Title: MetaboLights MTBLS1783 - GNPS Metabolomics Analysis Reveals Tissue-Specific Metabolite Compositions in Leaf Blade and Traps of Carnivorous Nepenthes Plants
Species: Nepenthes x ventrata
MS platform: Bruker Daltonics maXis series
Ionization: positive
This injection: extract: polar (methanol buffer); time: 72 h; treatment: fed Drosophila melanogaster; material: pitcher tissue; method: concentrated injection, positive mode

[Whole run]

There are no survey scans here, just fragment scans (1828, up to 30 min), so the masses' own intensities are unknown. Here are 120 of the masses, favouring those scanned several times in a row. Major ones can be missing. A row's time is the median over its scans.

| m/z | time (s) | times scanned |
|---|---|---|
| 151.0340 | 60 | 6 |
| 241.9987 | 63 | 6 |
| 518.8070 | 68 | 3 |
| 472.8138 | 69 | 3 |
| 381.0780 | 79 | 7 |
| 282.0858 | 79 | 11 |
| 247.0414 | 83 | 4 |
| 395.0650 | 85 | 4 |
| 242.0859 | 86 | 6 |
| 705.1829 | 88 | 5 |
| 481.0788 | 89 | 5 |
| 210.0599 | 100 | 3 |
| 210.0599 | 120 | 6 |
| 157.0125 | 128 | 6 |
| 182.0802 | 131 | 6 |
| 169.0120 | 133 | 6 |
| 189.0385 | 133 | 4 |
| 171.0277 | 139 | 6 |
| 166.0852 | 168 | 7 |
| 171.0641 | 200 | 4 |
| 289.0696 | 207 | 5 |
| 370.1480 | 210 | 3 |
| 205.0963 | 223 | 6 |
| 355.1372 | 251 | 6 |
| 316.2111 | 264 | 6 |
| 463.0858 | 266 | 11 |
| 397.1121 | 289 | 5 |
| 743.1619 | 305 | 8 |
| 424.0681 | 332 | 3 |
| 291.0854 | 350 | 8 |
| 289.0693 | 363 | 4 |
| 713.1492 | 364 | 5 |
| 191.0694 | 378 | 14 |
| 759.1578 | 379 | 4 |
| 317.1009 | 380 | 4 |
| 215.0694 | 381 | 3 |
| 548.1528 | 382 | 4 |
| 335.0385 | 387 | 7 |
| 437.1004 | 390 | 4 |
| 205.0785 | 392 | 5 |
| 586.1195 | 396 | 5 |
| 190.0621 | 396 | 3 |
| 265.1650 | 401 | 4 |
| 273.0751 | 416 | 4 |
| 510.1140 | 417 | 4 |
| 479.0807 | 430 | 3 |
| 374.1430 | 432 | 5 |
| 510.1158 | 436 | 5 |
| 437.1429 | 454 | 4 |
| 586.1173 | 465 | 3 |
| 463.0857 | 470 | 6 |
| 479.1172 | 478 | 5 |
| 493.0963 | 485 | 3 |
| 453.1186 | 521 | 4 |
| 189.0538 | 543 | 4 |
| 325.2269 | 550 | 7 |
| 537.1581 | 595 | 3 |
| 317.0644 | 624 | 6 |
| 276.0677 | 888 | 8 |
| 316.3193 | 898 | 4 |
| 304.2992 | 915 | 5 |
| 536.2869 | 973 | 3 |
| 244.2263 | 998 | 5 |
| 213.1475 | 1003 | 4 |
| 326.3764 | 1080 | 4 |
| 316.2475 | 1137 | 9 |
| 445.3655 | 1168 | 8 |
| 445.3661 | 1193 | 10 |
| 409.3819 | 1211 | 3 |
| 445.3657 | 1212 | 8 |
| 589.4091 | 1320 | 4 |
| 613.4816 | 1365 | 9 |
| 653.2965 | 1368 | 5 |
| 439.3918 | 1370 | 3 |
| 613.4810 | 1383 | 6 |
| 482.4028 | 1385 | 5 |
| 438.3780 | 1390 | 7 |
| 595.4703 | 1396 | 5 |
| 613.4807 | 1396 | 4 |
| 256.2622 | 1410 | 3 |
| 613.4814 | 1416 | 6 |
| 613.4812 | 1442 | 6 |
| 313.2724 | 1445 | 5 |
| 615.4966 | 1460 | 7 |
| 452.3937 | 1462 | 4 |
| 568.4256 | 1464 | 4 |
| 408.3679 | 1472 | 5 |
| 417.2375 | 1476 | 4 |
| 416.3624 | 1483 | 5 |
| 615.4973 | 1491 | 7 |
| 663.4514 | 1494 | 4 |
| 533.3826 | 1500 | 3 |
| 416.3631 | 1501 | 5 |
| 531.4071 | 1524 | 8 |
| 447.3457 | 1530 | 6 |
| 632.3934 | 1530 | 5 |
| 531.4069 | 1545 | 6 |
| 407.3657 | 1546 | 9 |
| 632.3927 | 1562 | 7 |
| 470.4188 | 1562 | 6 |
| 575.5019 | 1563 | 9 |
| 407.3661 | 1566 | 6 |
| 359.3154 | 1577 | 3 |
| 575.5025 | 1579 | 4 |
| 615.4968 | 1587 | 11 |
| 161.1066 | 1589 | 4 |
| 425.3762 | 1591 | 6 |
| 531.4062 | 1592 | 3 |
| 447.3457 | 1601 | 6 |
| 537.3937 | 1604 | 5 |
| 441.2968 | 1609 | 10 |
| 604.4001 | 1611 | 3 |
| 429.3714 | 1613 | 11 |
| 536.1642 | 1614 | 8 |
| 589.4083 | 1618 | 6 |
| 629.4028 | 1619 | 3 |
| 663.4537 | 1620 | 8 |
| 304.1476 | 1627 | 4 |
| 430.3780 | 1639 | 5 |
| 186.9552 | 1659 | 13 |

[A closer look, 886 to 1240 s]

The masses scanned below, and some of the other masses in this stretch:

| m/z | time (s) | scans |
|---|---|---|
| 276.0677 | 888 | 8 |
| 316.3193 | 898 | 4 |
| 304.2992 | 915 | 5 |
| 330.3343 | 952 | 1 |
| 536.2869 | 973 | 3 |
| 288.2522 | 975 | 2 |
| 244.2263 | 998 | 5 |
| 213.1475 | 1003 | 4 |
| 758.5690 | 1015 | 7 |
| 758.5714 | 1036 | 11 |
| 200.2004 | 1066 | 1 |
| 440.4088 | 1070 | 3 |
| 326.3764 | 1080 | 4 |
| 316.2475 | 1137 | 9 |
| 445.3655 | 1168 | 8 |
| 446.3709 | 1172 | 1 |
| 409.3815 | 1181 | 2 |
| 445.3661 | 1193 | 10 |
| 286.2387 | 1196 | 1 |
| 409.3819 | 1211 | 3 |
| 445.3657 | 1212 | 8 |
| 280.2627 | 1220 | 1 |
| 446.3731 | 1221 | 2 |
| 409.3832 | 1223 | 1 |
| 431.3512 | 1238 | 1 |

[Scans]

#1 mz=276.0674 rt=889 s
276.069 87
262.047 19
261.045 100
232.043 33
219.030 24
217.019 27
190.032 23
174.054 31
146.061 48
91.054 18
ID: C14H14NO3S+; most likely C14H13NO3S as [M+H]+. No structure assigned. This scan alone may not settle the call. Confidence 0.73.

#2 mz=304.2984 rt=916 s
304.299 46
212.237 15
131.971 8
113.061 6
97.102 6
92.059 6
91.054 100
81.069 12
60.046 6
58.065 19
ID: Fragments: 212.237 C14H30N+, 97.102 C7H13+, 91.054 C7H7+, 81.069 C6H9+, 58.065 C3H8N+. [M]+ of C21H38N: Benzododecinium, CCCCCCCCCCCC[N+](C)(C)Cc1ccccc1, or an isomer much like it. Confidence 0.92.

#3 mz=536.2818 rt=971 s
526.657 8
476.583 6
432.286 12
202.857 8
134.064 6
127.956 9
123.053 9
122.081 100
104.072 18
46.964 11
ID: Ranked ion formulas (unconfirmed): C32H42NO4S+, score 0.09. Fragments with one fitting formula: 122.081 C4H12NO3+, 104.072 C4H10NO2+.

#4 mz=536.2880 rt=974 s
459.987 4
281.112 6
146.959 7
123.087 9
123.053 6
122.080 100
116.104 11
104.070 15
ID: Fragments with one fitting formula: 122.080 C4H12NO3+, 104.070 C4H10NO2+.

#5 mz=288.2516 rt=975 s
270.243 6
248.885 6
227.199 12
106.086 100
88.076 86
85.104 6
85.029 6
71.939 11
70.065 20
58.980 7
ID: Peaks explained: 270.243 C16H32NO2+, 227.199 C14H27O2+, 106.086 C4H12NO2+, 88.076 C4H10NO+, 70.065 C4H8N+. Neutral formula C16H33NO3 ([M+H]+); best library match Lauryl diethanolamide, SMILES CCCCCCCCCCCC(=O)N(CCO)CCO. Chain isomers are possible.

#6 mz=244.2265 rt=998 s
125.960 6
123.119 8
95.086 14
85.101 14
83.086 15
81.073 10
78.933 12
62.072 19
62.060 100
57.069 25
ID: N-acylethanolamine; NAE 12:0; C14H29NO2; [M+H]+. The spectrum gives chain length, not branching or attachment site.

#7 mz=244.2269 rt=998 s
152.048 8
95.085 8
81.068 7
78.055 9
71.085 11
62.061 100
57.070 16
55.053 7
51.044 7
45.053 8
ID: Fragment formulas: 95.085 C7H11+, 78.055 C2H8NO2+, 71.085 C5H11+, 62.061 C2H8NO+, 57.070 C4H9+, 55.053 C4H7+. Lipid: NAE 12:0 (C14H29NO2, [M+H]+). Branching and the place of the chain on the backbone are not determined.

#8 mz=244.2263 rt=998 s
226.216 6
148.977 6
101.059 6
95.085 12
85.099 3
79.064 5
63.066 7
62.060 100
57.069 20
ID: Fragment formulas: 62.060 C2H8NO+, 57.069 C4H9+. Lipid: NAE 12:0 (C14H29NO2, [M+H]+). The spectrum gives chain length, not branching or attachment site.

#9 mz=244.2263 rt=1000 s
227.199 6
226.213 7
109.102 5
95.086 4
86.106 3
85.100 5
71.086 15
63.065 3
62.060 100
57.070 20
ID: Fragment formulas: 71.086 C5H11+, 62.060 C2H8NO+, 57.070 C4H9+. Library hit: N-lauroylethanolamine; C14H29NO2; [M+H]+; CCCCCCCCCCCC(=O)NCCO. Lipid shorthand: NAE 12:0. The spectrum does not place double bonds or branches.

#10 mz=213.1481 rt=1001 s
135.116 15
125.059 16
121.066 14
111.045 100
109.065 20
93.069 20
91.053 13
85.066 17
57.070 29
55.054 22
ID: C12H21O3+; most likely C12H20O3 as [M+H]+. No structure assigned. Confidence 0.91.

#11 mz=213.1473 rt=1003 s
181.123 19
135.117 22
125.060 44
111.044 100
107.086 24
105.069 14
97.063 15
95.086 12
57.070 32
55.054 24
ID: Assigned ions: 125.060 C7H9O2+, 111.044 C6H7O2+, 57.070 C4H9+. The ion is C12H21O3+. Confidence 1.00.

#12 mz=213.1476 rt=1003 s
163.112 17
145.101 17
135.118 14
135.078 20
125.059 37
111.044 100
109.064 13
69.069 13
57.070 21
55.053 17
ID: The ion is C12H21O3+. Confidence 1.00.

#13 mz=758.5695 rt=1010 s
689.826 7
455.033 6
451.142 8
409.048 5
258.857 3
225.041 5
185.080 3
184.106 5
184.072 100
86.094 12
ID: PC 34:2, C42H80NO8P, [M+H]+; phosphatidylcholine by its class-specific fragments.

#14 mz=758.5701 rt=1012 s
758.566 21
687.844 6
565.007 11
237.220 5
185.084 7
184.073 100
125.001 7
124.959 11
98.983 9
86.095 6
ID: Peaks explained: 237.220 C16H29O+, 184.073 C5H15NO4P+, 98.983 H4O4P+, 86.095 C5H12N+. Level 3: PC 34:2 | C42H80NO8P | [M+H]+. Sum composition; the individual chains are not resolved.

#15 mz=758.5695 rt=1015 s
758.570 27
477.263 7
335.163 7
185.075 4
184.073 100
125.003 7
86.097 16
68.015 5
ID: PC 34:2, C42H80NO8P, [M+H]+; phosphatidylcholine by its class-specific fragments.

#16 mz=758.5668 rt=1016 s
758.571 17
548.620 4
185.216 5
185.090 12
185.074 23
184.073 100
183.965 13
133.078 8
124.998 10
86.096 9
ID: Fragments: 184.073 C5H15NO4P+, 183.965 C2H3NO7P+, 86.096 C5H12N+. Lipid: PC 34:2 (C42H80NO8P, [M+H]+). Sum composition; the individual chains are not resolved.

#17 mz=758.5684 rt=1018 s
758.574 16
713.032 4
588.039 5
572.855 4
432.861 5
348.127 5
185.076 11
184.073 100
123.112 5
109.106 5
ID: Lipid: PC 34:2 (C42H80NO8P, [M+H]+).

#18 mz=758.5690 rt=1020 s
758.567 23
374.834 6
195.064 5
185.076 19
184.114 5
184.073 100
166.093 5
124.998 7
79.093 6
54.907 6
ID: phosphatidylcholine; PC 34:2; C42H80NO8P; [M+H]+. Sum composition; the individual chains are not resolved.

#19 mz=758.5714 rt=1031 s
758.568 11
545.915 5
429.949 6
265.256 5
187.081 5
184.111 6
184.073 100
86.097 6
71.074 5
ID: Assigned ions: 184.111 C13H14N+, 184.073 C5H15NO4P+, 86.097 C5H12N+. Lipid: PC 34:2 (C42H80NO8P, [M+H]+). Sum composition; the individual chains are not resolved.

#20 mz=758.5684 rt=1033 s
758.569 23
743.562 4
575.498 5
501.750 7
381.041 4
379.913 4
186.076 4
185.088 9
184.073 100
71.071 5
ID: phosphatidylcholine; PC 34:2; C42H80NO8P; [M+H]+. Sum composition; the individual chains are not resolved.

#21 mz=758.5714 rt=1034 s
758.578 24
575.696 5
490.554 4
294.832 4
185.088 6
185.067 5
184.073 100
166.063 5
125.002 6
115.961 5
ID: Fragments are those of a phosphatidylcholine. Mass fits PC 34:2, C42H80NO8P, as [M+H]+.

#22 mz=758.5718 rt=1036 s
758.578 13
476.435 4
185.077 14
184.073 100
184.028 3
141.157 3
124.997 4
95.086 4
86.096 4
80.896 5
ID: phosphatidylcholine; PC 34:2; C42H80NO8P; [M+H]+. Only the total of carbons and double bonds is known.

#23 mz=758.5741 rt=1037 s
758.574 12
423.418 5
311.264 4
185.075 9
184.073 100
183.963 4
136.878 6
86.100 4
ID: Peaks explained: 423.418 C28H55O2+, 184.073 C5H15NO4P+, 183.963 C2H3NO7P+. C42H81NO8P+; most likely C42H80NO8P as [M+H]+. No structure assigned. Confidence 0.93.

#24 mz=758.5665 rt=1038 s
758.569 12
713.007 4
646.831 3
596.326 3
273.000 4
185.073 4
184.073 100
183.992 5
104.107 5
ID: PC 34:2, C42H80NO8P, [M+H]+; phosphatidylcholine by its class-specific fragments. Sum composition; the individual chains are not resolved.

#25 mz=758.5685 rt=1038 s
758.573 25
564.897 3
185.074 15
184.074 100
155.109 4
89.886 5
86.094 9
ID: [M+H]+ of PC 34:2, C42H80NO8P (rule-based lipid annotation). Sum composition; the individual chains are not resolved.

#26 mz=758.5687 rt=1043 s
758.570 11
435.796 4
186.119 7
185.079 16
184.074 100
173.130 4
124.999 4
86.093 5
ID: [M+H]+ of PC 34:2, C42H80NO8P (rule-based lipid annotation).

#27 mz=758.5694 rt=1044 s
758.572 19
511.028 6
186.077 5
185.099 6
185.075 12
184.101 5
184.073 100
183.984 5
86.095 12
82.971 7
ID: Peaks explained: 184.073 C5H15NO4P+, 86.095 C5H12N+. phosphatidylcholine; PC 34:2; C42H80NO8P; [M+H]+. Only the total of carbons and double bonds is known.

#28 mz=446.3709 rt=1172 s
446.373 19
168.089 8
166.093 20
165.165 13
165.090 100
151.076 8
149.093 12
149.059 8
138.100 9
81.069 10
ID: Tentative composition C29H49O3+. What was isolated is the M+1 isotope of that ion. Confidence 0.87.

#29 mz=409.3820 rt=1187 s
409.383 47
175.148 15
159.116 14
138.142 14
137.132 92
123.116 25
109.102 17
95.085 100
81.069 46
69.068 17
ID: Tentative composition C30H49+. Confidence 0.82.

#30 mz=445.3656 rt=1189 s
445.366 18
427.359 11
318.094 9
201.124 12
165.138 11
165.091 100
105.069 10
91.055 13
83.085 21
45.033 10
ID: Tentative composition C29H49O3+. Confidence 0.90.

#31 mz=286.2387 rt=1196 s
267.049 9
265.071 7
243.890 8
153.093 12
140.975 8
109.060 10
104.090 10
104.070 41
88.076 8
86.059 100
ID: Tentatively GABA-C12:0, CCCCCCCCCCCC(=O)NCCCC(=O)O or a related isomer (C16H31NO3, [M+H]+). Confidence 0.51.
Possible structures for C16H31NO3 [M+H]+ (probability): GABA-C12:0, CCCCCCCCCCCC(=O)NCCCC(=O)O, p=0.16 | something else, p=0.84

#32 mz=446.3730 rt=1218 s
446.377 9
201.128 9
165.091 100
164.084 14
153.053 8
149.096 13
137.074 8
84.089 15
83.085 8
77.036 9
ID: Tentative composition C29H49O3+. What was isolated is the M+1 isotope of that ion. Confidence 0.66.

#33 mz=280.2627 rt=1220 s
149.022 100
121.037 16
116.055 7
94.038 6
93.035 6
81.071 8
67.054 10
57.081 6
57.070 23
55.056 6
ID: Fragment formulas: 67.054 C5H7+, 57.070 C4H9+. Tentative composition C18H34NO+. Some main peaks are unassigned, so the spectrum may be mixed.

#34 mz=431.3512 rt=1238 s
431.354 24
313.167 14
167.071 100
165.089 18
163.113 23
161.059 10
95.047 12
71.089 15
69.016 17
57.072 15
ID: Tentative composition C28H47O3+. Confidence 0.87.

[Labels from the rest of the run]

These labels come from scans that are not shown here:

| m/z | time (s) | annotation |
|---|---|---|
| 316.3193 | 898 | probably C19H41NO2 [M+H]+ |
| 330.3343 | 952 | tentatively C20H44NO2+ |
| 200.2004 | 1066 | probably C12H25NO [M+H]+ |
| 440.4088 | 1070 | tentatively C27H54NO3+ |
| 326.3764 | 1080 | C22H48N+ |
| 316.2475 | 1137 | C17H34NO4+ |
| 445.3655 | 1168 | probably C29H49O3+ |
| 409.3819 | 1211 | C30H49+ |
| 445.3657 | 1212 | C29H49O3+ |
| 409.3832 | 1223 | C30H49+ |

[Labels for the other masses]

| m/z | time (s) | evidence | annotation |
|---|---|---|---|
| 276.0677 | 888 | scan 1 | probably C14H13NO3S [M+H]+ |
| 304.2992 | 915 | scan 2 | Benzododecinium or an isomer, C21H38N [M]+, usually a lab contaminant |
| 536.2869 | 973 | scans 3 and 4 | not assigned |
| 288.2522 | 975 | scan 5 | putatively Lauryl diethanolamide or an isomer, C16H33NO3 [M+H]+, usually a lab contaminant |
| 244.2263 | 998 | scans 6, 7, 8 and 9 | NAE 12:0, C14H29NO2 [M+H]+ |
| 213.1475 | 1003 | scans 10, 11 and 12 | probably C12H20O3 [M+H]+ |
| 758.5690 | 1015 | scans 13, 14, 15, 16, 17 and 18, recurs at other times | PC 34:2, C42H80NO8P [M+H]+ (perhaps background, or a peak's tail) |
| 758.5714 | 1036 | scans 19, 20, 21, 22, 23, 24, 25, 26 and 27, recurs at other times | PC 34:2, C42H80NO8P [M+H]+ (perhaps background, or a peak's tail) |
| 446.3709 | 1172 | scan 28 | perhaps an isotope peak of C29H49O3+ |
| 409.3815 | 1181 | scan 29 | tentatively C30H49+ |
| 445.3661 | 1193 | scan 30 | tentatively C29H49O3+ |
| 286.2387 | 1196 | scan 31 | tentatively GABA-C12:0 or an isomer, C16H31NO3 [M+H]+ |
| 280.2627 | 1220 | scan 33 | tentatively C18H34NO+ (the spectrum may be mixed) |
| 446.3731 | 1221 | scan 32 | perhaps an isotope peak of C29H49O3+ |
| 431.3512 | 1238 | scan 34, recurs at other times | tentatively C28H47O3+ (perhaps background, or a peak's tail) |